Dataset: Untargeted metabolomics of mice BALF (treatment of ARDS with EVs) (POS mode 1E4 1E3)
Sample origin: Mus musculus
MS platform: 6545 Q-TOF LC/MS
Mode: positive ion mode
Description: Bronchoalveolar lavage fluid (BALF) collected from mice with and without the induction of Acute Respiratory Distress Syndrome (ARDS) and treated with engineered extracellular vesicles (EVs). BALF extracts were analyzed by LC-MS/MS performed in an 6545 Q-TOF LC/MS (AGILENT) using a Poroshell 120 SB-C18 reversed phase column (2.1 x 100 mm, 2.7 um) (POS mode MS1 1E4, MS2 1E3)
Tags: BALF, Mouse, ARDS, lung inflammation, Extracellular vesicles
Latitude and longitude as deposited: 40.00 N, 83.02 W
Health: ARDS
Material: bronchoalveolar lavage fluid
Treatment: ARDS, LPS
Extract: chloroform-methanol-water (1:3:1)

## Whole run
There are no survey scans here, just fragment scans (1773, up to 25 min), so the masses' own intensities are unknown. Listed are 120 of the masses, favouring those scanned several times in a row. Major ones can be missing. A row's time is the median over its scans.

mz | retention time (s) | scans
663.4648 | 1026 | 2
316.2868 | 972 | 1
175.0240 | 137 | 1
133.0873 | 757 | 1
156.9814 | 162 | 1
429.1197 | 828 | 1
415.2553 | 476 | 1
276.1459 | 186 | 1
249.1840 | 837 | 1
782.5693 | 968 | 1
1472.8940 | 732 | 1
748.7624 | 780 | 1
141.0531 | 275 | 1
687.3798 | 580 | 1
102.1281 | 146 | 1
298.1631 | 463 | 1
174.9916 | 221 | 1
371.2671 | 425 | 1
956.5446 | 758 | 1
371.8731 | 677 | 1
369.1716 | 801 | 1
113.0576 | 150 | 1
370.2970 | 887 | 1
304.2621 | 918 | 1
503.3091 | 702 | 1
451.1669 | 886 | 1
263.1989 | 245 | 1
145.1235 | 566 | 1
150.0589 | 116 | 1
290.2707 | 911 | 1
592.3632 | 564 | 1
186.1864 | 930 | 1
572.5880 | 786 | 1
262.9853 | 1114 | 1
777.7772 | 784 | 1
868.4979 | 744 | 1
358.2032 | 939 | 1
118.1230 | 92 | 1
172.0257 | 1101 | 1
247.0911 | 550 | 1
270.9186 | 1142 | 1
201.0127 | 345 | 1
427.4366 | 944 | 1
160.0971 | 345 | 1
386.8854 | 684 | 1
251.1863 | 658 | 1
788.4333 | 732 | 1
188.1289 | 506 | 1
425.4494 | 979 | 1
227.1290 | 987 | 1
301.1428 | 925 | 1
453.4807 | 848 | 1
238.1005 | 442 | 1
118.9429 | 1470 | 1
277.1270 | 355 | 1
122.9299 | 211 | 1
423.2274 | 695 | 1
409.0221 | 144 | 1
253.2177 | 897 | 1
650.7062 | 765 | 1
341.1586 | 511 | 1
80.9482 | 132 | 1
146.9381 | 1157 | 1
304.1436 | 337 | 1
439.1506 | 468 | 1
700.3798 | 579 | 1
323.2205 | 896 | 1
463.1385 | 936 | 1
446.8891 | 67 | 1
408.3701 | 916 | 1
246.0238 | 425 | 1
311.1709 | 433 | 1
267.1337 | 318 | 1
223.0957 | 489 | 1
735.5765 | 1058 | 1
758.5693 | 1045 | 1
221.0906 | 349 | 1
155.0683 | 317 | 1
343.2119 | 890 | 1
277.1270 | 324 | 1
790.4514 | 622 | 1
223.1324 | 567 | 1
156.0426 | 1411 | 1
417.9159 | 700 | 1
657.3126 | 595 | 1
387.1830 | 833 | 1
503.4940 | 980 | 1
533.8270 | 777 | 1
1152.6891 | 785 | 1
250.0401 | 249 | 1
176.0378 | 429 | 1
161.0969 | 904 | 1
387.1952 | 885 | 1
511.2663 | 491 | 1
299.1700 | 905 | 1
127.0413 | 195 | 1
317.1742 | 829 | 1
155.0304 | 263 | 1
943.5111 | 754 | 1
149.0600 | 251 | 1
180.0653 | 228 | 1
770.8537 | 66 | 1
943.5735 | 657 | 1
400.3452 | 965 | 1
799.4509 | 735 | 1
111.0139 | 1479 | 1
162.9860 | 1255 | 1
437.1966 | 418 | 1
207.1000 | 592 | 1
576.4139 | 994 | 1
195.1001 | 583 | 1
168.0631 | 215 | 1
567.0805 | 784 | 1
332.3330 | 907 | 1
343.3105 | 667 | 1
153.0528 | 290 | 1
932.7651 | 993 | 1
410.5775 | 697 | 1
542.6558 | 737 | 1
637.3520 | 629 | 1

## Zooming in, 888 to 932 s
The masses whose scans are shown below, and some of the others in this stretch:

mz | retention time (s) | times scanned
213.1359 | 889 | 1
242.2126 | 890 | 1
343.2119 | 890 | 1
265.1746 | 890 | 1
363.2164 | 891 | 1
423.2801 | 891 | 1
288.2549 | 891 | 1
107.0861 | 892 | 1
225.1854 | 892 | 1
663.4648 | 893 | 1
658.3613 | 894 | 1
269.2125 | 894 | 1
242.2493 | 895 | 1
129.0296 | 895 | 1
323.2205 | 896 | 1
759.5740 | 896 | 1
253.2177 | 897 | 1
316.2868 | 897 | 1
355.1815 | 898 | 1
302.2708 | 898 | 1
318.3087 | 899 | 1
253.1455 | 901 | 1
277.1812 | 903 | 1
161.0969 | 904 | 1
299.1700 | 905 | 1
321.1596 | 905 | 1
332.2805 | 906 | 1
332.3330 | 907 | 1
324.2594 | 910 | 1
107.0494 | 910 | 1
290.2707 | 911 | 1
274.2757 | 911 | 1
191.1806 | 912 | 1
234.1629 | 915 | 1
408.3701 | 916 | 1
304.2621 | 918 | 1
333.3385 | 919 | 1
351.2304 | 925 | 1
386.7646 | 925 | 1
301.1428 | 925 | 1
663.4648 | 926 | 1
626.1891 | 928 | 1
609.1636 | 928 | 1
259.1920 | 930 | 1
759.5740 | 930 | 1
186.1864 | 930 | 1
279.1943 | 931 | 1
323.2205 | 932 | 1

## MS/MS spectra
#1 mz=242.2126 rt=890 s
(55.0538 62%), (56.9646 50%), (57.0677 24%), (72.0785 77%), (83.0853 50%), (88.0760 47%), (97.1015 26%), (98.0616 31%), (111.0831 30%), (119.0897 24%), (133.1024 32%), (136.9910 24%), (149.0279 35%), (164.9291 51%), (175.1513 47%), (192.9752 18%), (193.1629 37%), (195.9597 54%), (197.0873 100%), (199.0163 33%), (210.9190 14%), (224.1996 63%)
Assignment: Composition C14H28NO2+; not identified further. Much of the strong signal is not assigned to this ion.

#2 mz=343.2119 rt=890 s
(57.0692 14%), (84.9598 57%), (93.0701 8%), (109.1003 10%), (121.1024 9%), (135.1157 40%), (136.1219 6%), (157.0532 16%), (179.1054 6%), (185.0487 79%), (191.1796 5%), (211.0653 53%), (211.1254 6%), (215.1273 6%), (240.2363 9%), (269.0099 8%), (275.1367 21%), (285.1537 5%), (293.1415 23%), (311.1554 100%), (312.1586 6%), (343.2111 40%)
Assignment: No annotation.

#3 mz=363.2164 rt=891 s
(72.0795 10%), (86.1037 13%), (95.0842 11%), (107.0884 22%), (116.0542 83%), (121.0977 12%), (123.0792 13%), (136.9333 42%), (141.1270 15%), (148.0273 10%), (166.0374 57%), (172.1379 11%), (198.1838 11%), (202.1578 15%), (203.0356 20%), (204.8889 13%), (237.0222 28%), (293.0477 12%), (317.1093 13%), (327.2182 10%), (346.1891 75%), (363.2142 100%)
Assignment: Precursor loses NH3 to 346.1891.

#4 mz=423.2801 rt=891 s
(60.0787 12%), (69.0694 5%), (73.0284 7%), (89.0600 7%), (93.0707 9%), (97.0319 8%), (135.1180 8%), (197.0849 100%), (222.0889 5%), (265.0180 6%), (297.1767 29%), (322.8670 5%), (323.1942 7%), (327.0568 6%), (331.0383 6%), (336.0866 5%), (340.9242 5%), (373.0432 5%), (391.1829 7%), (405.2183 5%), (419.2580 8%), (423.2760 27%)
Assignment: Not annotated.

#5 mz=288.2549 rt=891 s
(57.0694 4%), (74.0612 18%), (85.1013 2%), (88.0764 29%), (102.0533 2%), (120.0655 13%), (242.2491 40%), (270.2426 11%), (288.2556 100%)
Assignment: Ion C16H34NO3+, likely [M+H]+ of C16H33NO3; structure open. Class: Carboxylic acids and derivatives.
Possible structures for C16H33NO3 [M+H]+ (probability):
25% 2-[dodecyl(2-hydroxyethyl)amino]acetic acid, CCCCCCCCCCCCN(CCO)CC(=O)O
75% other
Peaks:
m/z 57.0694 C4H9+
m/z 74.0612 C3H8NO+
m/z 85.1013 C6H13+
m/z 88.0764 C4H10NO+
m/z 120.0655 C4H10NO3+
m/z 242.2491 C15H32NO+ (CH2O2 lost)
m/z 270.2426 C16H32NO2+ (H2O lost)
m/z 288.2556 precursor

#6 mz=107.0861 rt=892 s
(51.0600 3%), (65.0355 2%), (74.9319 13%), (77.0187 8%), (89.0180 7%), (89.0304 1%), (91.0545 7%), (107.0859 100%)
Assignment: Best ion formula, uncertain: C8H11+.

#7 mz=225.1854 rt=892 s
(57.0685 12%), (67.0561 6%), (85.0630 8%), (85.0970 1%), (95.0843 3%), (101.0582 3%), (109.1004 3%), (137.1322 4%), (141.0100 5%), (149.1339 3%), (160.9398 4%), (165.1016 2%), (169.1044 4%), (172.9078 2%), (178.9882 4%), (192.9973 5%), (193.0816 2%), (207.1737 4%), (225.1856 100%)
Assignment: Composition C14H25O2+; not identified further. A better scan would help confirm this.

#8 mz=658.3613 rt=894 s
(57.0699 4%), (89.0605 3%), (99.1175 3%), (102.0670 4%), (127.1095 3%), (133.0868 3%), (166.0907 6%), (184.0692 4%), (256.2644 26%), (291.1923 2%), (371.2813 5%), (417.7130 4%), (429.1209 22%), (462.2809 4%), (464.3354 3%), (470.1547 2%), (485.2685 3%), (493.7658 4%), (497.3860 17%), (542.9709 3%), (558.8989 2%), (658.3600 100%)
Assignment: Unknown.

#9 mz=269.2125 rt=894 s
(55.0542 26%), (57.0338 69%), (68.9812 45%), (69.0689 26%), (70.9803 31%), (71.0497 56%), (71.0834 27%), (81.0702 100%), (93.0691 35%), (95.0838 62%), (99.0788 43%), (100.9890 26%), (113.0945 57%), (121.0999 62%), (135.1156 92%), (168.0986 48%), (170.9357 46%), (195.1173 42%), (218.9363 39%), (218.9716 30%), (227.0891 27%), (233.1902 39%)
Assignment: Composition C16H29O3+; not identified further. Much of the strong signal is not assigned to this ion.

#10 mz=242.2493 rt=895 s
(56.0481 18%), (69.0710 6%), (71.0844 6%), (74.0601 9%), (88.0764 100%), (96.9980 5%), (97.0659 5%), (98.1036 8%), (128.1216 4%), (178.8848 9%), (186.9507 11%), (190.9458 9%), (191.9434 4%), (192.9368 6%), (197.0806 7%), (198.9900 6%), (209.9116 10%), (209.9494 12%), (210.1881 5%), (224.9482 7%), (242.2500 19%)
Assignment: Ion C15H32NO+, likely [M+H]+ of C15H31NO; structure open.
Possible structures for C15H31NO [M+H]+ (probability):
17% 4-undecylmorpholine, CCCCCCCCCCCN1CCOCC1
4% octapinol, CCCC(CCC)CC1CCN(CCO)CC1
79% other
Peaks:
m/z 69.0710 C5H9+
m/z 74.0601 C3H8NO+
m/z 88.0764 C4H10NO+
m/z 97.0659 C6H9O+
m/z 242.2500 precursor

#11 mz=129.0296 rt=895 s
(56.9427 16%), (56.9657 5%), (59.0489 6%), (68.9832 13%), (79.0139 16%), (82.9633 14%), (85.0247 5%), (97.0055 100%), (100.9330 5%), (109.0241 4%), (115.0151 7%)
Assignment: Best ion formula, uncertain: C4H5N2O3+. A better scan would help confirm this. Much of the strong signal is not assigned to this ion.

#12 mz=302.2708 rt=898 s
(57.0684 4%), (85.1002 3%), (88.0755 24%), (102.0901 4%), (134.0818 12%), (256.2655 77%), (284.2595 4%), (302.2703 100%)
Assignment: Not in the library, but it fragments like a known compound (CCCCCCCCCCCCNC(CO)C(=O)O) offset by +28.0313 = +C2H4. Ion C17H36NO3+, neutral C17H35NO3. Suggests C2H4 more (chain two carbons longer, or two methyls). The link is tentative.
Peaks:
m/z 88.0755 C4H10NO+
m/z 134.0818 C5H12NO3+
m/z 256.2655 C16H34NO+ (CH2O2 lost)
m/z 284.2595 C17H34NO2+ (H2O lost)
m/z 302.2703 precursor

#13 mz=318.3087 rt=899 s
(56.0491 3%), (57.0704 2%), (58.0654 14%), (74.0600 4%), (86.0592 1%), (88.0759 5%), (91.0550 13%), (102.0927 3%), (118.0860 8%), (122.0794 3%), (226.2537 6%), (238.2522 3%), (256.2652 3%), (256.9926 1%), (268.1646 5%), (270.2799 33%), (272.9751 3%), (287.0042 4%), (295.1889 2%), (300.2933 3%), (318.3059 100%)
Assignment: No annotation.

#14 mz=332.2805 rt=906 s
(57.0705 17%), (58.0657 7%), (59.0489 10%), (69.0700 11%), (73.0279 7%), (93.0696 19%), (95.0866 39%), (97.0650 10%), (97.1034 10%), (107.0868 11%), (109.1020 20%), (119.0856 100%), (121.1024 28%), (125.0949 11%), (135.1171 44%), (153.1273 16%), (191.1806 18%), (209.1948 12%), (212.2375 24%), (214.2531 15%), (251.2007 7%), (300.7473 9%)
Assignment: Composition C18H38NO4+; not identified further.
Peaks:
m/z 57.0705 C4H9+
m/z 59.0489 C3H7O+
m/z 69.0700 C5H9+
m/z 73.0279 C3H5O2+
m/z 93.0696 C7H9+
m/z 95.0866 C7H11+
m/z 97.0650 C6H9O+
m/z 107.0868 C8H11+
m/z 109.1020 C8H13+
m/z 119.0856 C9H11+
m/z 121.1024 C9H13+
m/z 135.1171 C10H15+
m/z 153.1273 C10H17O+
m/z 212.2375 C14H30N+
m/z 214.2531 C14H32N+
m/z 251.2007 C16H27O2+

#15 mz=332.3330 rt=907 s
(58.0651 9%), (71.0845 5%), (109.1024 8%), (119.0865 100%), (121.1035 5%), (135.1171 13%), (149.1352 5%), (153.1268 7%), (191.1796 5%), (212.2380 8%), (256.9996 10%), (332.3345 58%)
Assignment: Ion C23H42N+, likely [M]+ of C23H42N; structure open.
Possible structures for C23H42N [M]+ (probability):
48% dodecyl-[(4-ethylphenyl)methyl]-dimethylazanium, CCCCCCCCCCCC[N+](C)(C)Cc1ccc(CC)cc1
52% other
Peaks:
m/z 58.0651 C3H8N+
m/z 109.1024 C8H13+
m/z 119.0865 C9H11+
m/z 135.1171 C10H15+
m/z 191.1796 C14H23+
m/z 212.2380 C14H30N+
m/z 332.3345 precursor

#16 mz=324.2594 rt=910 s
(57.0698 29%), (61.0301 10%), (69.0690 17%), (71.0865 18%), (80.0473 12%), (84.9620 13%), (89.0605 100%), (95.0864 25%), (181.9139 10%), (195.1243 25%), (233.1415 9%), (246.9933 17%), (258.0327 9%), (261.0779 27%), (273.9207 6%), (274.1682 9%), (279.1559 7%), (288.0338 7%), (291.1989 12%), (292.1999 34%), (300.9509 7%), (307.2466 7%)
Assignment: Unassigned.

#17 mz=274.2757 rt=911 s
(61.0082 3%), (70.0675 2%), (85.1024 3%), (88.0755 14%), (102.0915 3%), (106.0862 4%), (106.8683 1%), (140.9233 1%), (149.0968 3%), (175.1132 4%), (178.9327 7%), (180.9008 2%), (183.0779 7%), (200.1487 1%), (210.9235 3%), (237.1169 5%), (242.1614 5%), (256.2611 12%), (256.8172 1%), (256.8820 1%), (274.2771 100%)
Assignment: No annotation.

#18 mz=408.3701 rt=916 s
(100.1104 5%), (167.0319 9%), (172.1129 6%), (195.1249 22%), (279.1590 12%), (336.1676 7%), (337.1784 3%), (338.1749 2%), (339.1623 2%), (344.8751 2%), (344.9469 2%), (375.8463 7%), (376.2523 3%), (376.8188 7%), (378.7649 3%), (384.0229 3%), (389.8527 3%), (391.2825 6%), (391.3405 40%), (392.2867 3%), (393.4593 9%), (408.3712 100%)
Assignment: Composition C22H50NO5+; not identified further. A better scan would help confirm this.

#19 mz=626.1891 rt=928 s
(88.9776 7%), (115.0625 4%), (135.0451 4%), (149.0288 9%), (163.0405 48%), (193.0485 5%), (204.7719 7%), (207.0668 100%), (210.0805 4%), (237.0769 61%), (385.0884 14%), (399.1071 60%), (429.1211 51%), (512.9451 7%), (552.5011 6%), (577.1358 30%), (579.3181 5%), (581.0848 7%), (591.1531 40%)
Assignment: Ion C31H32NO13+, likely [M+NH4]+ of C31H28O13; structure open.
Possible structures for C31H28O13 [M+NH4]+ (probability):
15% COC(=O)c1ccc(C(=O)OCCOC(=O)c2ccc(C(=O)OCCOC(=O)c3ccc(C(=O)OCCO)cc3)cc2)cc1 (in silico)
85% other
Peaks:
m/z 135.0451 C8H7O2+
m/z 163.0405 C9H7O3+
m/z 207.0668 C11H11O4+
m/z 237.0769 C12H13O5+
m/z 385.0884 C12H19NO13+•
m/z 399.1071 C21H19O8+
m/z 429.1211 C22H21O9+
m/z 577.1358 C30H25O12+
m/z 591.1531 C31H27O12+ (H2O + NH3 lost)

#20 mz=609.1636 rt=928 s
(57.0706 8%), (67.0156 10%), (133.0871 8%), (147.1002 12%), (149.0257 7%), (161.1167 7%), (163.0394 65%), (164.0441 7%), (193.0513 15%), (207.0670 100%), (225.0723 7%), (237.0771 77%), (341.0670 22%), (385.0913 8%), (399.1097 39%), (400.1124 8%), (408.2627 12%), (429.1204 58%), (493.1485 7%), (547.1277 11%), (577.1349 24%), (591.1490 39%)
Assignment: Appears at about the same time as scan 19, and together they fit one molecule, C31H28O13, as [M+NH4]+ there and [M+H]+ here. That would make the ion C31H29O13+.
Peaks:
m/z 57.0706 C4H9+
m/z 133.0871 C6H13O3+
m/z 163.0394 C9H7O3+
m/z 193.0513 C10H9O4+
m/z 207.0670 C11H11O4+
m/z 237.0771 C12H13O5+
m/z 341.0670 C18H13O7+
m/z 385.0913 C20H17O8+
m/z 399.1097 C21H19O8+
m/z 429.1204 C22H21O9+
m/z 493.1485 C27H25O9+
m/z 547.1277 C29H23O11+ (C2H6O2 lost)
m/z 577.1349 C30H25O12+ (CH4O lost)
m/z 591.1490 C31H27O12+ (H2O lost)

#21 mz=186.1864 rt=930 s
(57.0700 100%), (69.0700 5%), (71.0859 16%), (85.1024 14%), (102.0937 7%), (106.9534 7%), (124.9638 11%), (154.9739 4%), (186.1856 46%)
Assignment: Composition C11H24NO+; not identified further.
Peaks:
m/z 57.0700 C4H9+
m/z 69.0700 C5H9+
m/z 71.0859 C5H11+
m/z 85.1024 C6H13+
m/z 186.1856 precursor

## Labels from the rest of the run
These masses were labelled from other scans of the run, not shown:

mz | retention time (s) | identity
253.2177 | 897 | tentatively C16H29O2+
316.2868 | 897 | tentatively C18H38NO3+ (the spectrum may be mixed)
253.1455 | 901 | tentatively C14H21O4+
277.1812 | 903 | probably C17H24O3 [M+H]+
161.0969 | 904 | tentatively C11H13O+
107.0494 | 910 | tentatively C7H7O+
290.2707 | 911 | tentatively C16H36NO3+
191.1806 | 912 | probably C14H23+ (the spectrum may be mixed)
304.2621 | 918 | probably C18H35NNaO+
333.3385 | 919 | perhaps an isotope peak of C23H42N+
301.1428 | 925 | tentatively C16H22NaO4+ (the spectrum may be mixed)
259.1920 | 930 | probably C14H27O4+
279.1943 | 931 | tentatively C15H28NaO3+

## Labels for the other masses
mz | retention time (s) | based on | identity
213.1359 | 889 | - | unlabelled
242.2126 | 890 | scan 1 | probably C14H28NO2+ (the spectrum may be mixed)
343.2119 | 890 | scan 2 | unlabelled
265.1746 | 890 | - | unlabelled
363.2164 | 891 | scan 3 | unlabelled
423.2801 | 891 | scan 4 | unlabelled
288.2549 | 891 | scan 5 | probably C16H33NO3 [M+H]+
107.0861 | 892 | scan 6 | tentatively C8H11+
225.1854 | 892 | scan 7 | probably C14H25O2+
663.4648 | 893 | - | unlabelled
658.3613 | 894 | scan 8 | unlabelled
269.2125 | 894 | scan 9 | probably C16H29O3+ (the spectrum may be mixed)
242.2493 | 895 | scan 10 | probably C15H31NO [M+H]+
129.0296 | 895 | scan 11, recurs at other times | tentatively C4H5N2O3+ (the spectrum may be mixed) (perhaps background, or a peak's tail)
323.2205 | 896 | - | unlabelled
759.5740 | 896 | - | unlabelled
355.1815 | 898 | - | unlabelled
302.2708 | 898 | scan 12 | C17H36NO3+
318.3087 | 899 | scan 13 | unlabelled
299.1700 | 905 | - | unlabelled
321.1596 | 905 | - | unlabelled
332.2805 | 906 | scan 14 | C18H38NO4+
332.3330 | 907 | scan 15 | probably C23H42N [M]+
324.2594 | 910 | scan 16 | unlabelled
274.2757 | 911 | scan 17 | unlabelled
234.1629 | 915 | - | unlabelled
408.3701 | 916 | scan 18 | probably C22H50NO5+
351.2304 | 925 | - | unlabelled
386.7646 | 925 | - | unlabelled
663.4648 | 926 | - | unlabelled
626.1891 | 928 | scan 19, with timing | probably [M+NH4]+ of the molecule that gives 609.1636 (C31H28O13)
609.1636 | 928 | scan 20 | probably C31H28O13 [M+H]+
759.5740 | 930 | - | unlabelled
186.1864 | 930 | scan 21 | C11H24NO+
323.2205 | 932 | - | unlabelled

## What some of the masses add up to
- At 928 s, 2 masses probably come from one molecule, C31H28O13: 609.1636 [M+H]+ and 626.1891 [M+NH4]+.